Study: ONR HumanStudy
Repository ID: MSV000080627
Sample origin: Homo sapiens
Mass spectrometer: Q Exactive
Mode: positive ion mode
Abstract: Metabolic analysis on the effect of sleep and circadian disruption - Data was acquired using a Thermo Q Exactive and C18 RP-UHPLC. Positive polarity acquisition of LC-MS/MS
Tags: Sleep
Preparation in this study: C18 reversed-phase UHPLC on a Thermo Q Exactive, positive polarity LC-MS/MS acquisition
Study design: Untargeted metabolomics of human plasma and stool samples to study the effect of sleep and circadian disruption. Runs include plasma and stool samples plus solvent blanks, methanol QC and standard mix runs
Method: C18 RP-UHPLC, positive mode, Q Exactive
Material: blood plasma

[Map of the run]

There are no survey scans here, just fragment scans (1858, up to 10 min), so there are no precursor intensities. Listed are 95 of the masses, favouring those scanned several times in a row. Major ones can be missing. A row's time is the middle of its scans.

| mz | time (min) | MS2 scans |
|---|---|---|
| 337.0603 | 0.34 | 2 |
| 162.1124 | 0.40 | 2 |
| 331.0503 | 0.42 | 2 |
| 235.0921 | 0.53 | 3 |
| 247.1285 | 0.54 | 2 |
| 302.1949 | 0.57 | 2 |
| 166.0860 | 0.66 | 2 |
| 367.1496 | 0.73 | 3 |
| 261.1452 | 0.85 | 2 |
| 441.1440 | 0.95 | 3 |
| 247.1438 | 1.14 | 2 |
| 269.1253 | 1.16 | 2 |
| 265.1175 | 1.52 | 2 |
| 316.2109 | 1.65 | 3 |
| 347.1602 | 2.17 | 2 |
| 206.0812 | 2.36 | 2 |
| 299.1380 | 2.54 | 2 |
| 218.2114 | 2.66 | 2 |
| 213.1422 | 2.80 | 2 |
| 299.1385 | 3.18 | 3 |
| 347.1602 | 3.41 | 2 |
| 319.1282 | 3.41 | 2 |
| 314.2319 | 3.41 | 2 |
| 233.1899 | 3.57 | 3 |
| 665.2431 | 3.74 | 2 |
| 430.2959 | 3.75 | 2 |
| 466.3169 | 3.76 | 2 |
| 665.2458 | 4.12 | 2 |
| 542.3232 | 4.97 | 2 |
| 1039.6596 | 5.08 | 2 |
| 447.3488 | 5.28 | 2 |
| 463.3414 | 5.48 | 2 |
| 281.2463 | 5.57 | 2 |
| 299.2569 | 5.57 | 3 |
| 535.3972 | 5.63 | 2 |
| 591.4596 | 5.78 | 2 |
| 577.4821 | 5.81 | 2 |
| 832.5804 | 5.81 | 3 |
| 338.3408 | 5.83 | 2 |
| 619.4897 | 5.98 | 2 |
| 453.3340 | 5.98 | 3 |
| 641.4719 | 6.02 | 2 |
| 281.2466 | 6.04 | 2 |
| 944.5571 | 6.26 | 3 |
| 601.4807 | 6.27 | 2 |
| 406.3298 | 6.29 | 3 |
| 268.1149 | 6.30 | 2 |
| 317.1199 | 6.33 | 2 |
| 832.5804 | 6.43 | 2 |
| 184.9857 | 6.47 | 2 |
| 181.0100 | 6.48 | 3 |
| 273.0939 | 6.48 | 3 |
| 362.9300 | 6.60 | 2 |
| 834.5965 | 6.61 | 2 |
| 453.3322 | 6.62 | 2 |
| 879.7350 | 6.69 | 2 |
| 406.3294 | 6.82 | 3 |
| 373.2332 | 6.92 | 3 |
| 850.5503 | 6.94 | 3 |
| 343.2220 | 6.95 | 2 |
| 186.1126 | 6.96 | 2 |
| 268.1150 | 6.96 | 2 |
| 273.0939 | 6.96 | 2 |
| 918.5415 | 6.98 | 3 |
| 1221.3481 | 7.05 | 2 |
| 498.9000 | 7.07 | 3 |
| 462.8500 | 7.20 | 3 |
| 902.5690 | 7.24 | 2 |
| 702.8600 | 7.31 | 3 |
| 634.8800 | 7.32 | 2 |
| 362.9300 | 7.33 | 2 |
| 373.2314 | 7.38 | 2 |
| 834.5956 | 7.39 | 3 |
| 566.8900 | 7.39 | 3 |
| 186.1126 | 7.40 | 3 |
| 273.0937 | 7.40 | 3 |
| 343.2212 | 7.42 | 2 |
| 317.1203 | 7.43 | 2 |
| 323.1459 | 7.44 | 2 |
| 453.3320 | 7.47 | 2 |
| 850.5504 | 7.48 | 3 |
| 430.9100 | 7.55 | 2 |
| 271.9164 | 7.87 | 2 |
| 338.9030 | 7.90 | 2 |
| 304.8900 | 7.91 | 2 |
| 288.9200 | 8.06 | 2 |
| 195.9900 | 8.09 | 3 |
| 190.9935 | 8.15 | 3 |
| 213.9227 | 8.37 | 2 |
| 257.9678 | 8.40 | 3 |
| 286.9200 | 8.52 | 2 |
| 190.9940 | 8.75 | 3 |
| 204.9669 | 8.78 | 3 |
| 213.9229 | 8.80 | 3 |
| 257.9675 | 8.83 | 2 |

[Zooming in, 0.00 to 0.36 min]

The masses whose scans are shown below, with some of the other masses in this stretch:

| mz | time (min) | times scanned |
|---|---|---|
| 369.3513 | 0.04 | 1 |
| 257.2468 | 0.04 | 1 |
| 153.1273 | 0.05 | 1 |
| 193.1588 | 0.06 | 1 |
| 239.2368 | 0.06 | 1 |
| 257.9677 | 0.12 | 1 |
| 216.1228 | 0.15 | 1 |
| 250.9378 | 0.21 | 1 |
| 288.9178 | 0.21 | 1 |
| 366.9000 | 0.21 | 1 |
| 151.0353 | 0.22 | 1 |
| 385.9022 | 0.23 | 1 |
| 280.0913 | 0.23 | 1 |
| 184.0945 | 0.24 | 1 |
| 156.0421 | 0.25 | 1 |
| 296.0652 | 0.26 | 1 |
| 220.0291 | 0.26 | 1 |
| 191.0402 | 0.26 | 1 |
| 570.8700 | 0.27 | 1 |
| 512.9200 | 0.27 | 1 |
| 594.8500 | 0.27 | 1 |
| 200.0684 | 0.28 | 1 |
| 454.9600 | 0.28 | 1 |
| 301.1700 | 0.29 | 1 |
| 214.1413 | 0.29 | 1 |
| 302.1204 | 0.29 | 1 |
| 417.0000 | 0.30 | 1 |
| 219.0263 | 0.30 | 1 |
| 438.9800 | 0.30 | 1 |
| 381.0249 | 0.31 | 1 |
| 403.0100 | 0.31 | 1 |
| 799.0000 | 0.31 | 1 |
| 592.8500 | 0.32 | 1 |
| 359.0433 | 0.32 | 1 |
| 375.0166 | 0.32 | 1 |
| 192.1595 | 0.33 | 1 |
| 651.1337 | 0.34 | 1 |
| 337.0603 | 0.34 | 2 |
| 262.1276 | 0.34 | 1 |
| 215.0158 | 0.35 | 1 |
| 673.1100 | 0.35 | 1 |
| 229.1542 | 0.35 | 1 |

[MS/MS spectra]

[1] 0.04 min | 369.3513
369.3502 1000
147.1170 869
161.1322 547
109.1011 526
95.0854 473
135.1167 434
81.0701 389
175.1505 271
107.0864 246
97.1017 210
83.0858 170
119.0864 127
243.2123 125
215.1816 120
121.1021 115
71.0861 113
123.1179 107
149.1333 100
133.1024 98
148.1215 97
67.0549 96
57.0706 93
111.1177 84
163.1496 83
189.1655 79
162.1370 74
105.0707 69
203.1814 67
Composition C27H45+; not identified further.
Peaks:
  369.3502 C27H45+ (precursor)
  243.2123 C18H27+ (loss of C9H18)
  161.1322 C12H17+
  149.1333 C11H17+
  147.1170 C11H15+
  135.1167 C10H15+
  123.1179 C9H15+
  121.1021 C9H13+
  119.0864 C9H11+
  111.1177 C8H15+
  109.1011 C8H13+
  107.0864 C8H11+
  105.0707 C8H9+
  97.1017 C7H13+
  95.0854 C7H11+
  83.0858 C6H11+
  81.0701 C6H9+
  71.0861 C5H11+
  67.0549 C5H7+
  57.0706 C4H9+

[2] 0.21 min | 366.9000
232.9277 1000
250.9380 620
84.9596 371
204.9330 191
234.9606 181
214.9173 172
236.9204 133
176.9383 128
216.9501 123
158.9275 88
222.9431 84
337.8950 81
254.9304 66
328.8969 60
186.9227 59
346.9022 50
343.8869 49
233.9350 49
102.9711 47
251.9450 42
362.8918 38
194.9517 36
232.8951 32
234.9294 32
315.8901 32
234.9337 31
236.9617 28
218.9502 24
Likely inorganic or metal-containing ion.

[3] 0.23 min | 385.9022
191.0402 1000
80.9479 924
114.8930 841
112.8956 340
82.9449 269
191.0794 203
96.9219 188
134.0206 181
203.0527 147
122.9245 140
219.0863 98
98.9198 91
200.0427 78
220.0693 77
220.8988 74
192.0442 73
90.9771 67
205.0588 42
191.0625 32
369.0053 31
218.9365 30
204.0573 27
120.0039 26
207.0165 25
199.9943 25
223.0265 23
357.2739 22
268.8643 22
Likely inorganic or metal-containing ion. This scan alone may not settle the call.

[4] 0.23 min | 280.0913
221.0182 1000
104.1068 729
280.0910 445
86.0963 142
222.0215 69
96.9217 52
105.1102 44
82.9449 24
Glycero-3-phosphocholine, C[N+](C)(C)CCOP(=O)([O-])OCC(O)CO; C8H20NO6P, [M+Na]+. No standard was run. Class: Glycerophospholipids.
Possible structures for C8H20NO6P [M+Na]+ (probability):
  Glycero-3-phosphocholine, C[N+](C)(C)CCOP(=O)([O-])OCC(O)CO (0.98)
  none of these (0.02)
Peaks:
  280.0910 C8H20NNaO6P+ (precursor)
  221.0182 C5H11NaO6P+ (*CCOP(=O)([O-])OCC(O)CO)
  104.1068 C5H14NO+ choline
  86.0963 C5H12N+ (loss of C3H8NaO6P)

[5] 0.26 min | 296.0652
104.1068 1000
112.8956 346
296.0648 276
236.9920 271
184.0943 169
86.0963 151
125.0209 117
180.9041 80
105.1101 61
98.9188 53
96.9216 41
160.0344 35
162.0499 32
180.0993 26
Elutes with scan 4, and the two masses fit one molecule, C8H20NO6P, as [M+Na]+ there and [M+K]+ here. [M+K]+ of C8H20NO6P; best candidate, uncertain: Glycero-3-phosphocholine, C[N+](C)(C)CCOP(=O)([O-])OCC(O)CO. Another ion of the same compound would help confirm this.
Peaks:
  296.0648 C8H20KNO6P+ (precursor)
  236.9920 C5H11KO6P+ (loss of C3H9N)
  104.1068 C5H14NO+ (loss of C3H6KO5P)
  86.0963 C5H12N+

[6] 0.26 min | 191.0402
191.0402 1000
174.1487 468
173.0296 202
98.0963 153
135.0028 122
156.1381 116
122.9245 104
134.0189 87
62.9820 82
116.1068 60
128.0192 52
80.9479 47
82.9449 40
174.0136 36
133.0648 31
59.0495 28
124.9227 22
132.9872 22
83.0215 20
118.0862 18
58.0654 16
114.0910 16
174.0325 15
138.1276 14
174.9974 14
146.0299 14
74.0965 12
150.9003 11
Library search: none. No formula scored well. Precursor loses H2O to 173.0296.

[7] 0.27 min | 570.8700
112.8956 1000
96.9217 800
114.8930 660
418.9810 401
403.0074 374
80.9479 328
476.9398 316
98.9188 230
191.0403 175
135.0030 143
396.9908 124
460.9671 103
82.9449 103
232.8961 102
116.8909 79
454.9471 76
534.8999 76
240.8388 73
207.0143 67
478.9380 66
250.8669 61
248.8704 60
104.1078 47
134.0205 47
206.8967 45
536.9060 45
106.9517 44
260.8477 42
Likely inorganic or metal-containing ion.

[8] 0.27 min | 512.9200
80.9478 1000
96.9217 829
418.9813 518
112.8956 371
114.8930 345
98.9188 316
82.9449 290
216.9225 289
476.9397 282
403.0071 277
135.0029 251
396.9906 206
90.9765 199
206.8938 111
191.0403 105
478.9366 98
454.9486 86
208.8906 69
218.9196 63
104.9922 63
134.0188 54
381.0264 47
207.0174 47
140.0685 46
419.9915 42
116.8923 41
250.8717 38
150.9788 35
Likely inorganic or metal-containing ion.

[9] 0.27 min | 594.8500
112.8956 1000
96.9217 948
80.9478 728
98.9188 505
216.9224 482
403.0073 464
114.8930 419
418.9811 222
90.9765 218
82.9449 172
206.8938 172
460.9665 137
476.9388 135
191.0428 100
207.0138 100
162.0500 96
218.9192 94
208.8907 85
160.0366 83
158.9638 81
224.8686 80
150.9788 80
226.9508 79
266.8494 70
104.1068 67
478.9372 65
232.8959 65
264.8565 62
Likely inorganic or metal-containing ion.

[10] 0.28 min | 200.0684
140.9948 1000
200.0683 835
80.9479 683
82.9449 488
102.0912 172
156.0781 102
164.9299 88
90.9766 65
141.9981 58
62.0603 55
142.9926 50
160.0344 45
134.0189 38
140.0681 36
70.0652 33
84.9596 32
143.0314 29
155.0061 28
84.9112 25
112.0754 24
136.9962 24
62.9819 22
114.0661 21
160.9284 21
Ion C7H15KNO3+, likely [M+K]+ of C7H15NO3; structure open. Another ion of the same compound would help confirm this.
Peaks:
  200.0683 C7H15KNO3+ (precursor)
  156.0781 C6H15KNO+ (loss of CO2)
  140.9948 C4H6KO3+ (loss of C3H9N)
  102.0912 C5H12NO+ (loss of C2H3KO2)
  62.0603 C2H8NO+ (loss of C5H7KO2)

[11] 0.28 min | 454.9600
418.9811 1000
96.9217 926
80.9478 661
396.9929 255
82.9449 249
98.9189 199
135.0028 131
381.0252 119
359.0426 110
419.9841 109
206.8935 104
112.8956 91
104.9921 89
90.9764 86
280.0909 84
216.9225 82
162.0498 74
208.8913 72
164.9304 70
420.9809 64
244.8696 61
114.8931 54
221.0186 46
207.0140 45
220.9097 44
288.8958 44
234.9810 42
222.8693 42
Likely inorganic or metal-containing ion.

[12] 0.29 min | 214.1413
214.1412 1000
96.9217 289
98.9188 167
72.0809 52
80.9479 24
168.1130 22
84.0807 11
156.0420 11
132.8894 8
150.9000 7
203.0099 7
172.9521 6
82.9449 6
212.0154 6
Composition C9H21NNaO3+; not identified further. Another ion of the same compound would help confirm this.

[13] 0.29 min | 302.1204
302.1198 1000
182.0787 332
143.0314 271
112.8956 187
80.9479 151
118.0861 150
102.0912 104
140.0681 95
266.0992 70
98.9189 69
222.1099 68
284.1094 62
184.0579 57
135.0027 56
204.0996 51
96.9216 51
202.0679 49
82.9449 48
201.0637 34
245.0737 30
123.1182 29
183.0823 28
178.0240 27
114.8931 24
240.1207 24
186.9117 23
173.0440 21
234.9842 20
Ion C11H21NNaO7+, likely [M+Na]+ of C11H21NO7; structure open.
Possible structures for C11H21NO7 [M+Na]+ (probability):
  CC(C)C(NC(C=O)C(O)C(O)C(O)CO)C(=O)O (0.21)
  none of these (0.79)
Peaks:
  302.1198 C11H21NNaO7+ (precursor)
  284.1094 C11H19NNaO6+ (loss of H2O)
  240.1207 C10H19NNaO4+ (loss of CH2O3)
  222.1099 C10H17NNaO3+ (loss of CH4O4)
  202.0679 C6H13NNaO5+ (loss of C5H8O2)
  201.0637 C8H11NO5+•
  184.0579 C6H11NNaO4+ (loss of C5H10O3)
  182.0787 C7H13NNaO3+ (loss of C4H8O4)
  173.0440 C7H9O5+
  143.0314 C4H8NaO4+ (loss of C7H13NO3)
  140.0681 C5H11NNaO2+ (loss of C6H10O5)
  118.0861 C5H12NO2+ (loss of C6H9NaO5)
  102.0912 C5H12NO+

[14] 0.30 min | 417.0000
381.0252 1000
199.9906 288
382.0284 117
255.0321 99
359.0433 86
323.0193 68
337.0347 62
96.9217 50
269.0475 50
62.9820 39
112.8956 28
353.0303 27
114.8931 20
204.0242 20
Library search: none. Formula candidates: C19H15BrClN2O2+, score 0.20. Precursor loses HCl to 381.0252.

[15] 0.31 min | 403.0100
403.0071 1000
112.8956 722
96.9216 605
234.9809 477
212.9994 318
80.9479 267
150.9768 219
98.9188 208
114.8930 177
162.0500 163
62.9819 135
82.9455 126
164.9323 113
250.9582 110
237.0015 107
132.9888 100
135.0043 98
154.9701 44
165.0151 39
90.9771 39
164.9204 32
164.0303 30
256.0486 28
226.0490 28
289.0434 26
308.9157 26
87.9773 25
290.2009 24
Likely inorganic or metal-containing ion.

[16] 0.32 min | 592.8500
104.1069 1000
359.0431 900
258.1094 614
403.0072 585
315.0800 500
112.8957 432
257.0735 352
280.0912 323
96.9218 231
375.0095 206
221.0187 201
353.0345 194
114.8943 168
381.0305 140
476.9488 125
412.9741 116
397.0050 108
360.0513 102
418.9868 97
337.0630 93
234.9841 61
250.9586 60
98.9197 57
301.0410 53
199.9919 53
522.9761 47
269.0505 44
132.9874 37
Likely inorganic or metal-containing ion. This scan alone may not settle the call.

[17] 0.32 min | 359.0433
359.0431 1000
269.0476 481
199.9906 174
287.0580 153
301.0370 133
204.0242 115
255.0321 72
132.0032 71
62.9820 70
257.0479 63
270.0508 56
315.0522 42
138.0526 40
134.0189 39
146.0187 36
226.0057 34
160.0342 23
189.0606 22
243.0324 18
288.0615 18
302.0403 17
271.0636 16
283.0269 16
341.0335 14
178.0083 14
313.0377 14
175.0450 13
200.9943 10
Tentative composition C10H8N8NaO6+. Another ion of the same compound would help confirm this.

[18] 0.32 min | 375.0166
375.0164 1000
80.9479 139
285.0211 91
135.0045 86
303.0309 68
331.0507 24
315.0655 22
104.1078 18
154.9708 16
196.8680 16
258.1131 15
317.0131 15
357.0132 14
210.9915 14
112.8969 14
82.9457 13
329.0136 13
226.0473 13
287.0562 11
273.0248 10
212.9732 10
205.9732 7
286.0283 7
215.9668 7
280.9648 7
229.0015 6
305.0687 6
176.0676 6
Likely inorganic or metal-containing ion. This scan alone may not settle the call.

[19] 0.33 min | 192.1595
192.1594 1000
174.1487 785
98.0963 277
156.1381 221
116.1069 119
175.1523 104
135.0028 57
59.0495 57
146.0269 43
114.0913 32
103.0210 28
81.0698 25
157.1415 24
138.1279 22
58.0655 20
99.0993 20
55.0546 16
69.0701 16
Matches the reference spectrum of Triisopropanolamine. Formula C9H21NO3, ion [M+H]+, structure CC(O)CN(CC(C)O)CC(C)O.
Peaks:
  192.1594 C9H22NO3+ (precursor)
  174.1487 C9H20NO2+ (loss of H2O)
  156.1381 C9H18NO+ (loss of 2 H2O)
  138.1279 C9H16N+ (loss of 3 H2O)
  116.1069 C6H14NO+ (loss of C3H8O2)
  114.0913 C6H12NO+
  98.0963 C6H12N+
  81.0698 C6H9+
  59.0495 C3H7O+ (loss of C6H15NO2)

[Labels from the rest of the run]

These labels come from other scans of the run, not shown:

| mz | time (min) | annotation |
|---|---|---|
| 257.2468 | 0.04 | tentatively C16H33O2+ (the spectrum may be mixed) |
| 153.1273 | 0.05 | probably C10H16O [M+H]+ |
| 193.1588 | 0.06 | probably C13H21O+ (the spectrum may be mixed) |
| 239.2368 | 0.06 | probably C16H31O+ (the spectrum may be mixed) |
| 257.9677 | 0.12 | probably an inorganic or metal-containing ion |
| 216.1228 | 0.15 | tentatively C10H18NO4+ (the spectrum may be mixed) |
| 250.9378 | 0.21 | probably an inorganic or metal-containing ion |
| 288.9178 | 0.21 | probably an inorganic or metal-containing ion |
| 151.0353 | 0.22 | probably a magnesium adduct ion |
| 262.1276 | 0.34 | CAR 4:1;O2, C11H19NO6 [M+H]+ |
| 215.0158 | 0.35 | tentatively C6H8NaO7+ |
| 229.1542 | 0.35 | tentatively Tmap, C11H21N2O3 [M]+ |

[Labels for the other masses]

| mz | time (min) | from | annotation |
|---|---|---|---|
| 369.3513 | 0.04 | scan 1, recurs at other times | C27H45+ (perhaps background, or a peak's tail) |
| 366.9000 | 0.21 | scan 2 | probably an inorganic or metal-containing ion |
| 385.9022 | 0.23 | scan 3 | probably an inorganic or metal-containing ion |
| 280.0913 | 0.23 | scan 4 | Glycero-3-phosphocholine, C8H20NO6P [M+Na]+ |
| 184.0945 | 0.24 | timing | probably [M+Na]+ of the molecule that gives 200.0684 (C7H15NO3) |
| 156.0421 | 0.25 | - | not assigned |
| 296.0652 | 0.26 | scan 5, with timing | probably [M+K]+ of the molecule that gives 280.0913 (Glycero-3-phosphocholine) |
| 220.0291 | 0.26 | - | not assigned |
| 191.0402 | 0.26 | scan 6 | not assigned |
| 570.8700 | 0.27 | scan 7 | probably an inorganic or metal-containing ion |
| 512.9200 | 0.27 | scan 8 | probably an inorganic or metal-containing ion |
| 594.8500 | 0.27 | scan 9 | probably an inorganic or metal-containing ion |
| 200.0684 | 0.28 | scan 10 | probably C7H15NO3 [M+K]+ |
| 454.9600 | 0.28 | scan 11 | probably an inorganic or metal-containing ion |
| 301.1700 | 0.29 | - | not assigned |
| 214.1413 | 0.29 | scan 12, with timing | probably [M+Na]+ of the molecule that gives 192.1595 (putatively Triisopropanolamine), usually a lab contaminant |
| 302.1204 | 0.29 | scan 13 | probably C11H21NO7 [M+Na]+ |
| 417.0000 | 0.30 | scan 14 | not assigned |
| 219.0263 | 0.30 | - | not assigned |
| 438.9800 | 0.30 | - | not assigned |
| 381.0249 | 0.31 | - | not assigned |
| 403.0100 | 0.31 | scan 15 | probably an inorganic or metal-containing ion |
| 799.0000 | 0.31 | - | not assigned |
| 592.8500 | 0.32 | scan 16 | probably an inorganic or metal-containing ion |
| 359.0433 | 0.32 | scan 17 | tentatively C10H8N8NaO6+ |
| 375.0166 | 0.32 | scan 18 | probably an inorganic or metal-containing ion |
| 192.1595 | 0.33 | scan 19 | putatively Triisopropanolamine, C9H21NO3 [M+H]+, usually a lab contaminant |
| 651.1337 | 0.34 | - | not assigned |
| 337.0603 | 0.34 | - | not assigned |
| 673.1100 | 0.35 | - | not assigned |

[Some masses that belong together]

- At 0.23 min, 2 masses probably come from one molecule, Glycero-3-phosphocholine (C8H20NO6P): 280.0913 [M+Na]+ and 296.0652 [M+K]+.
- At 0.28 min, 2 masses probably come from one molecule, C7H15NO3: 200.0684 [M+K]+ and 184.0945 [M+Na]+.
- At 0.33 min, 2 masses probably come from one molecule, putatively Triisopropanolamine (C9H21NO3), usually a lab contaminant: 192.1595 [M+H]+ and 214.1413 [M+Na]+.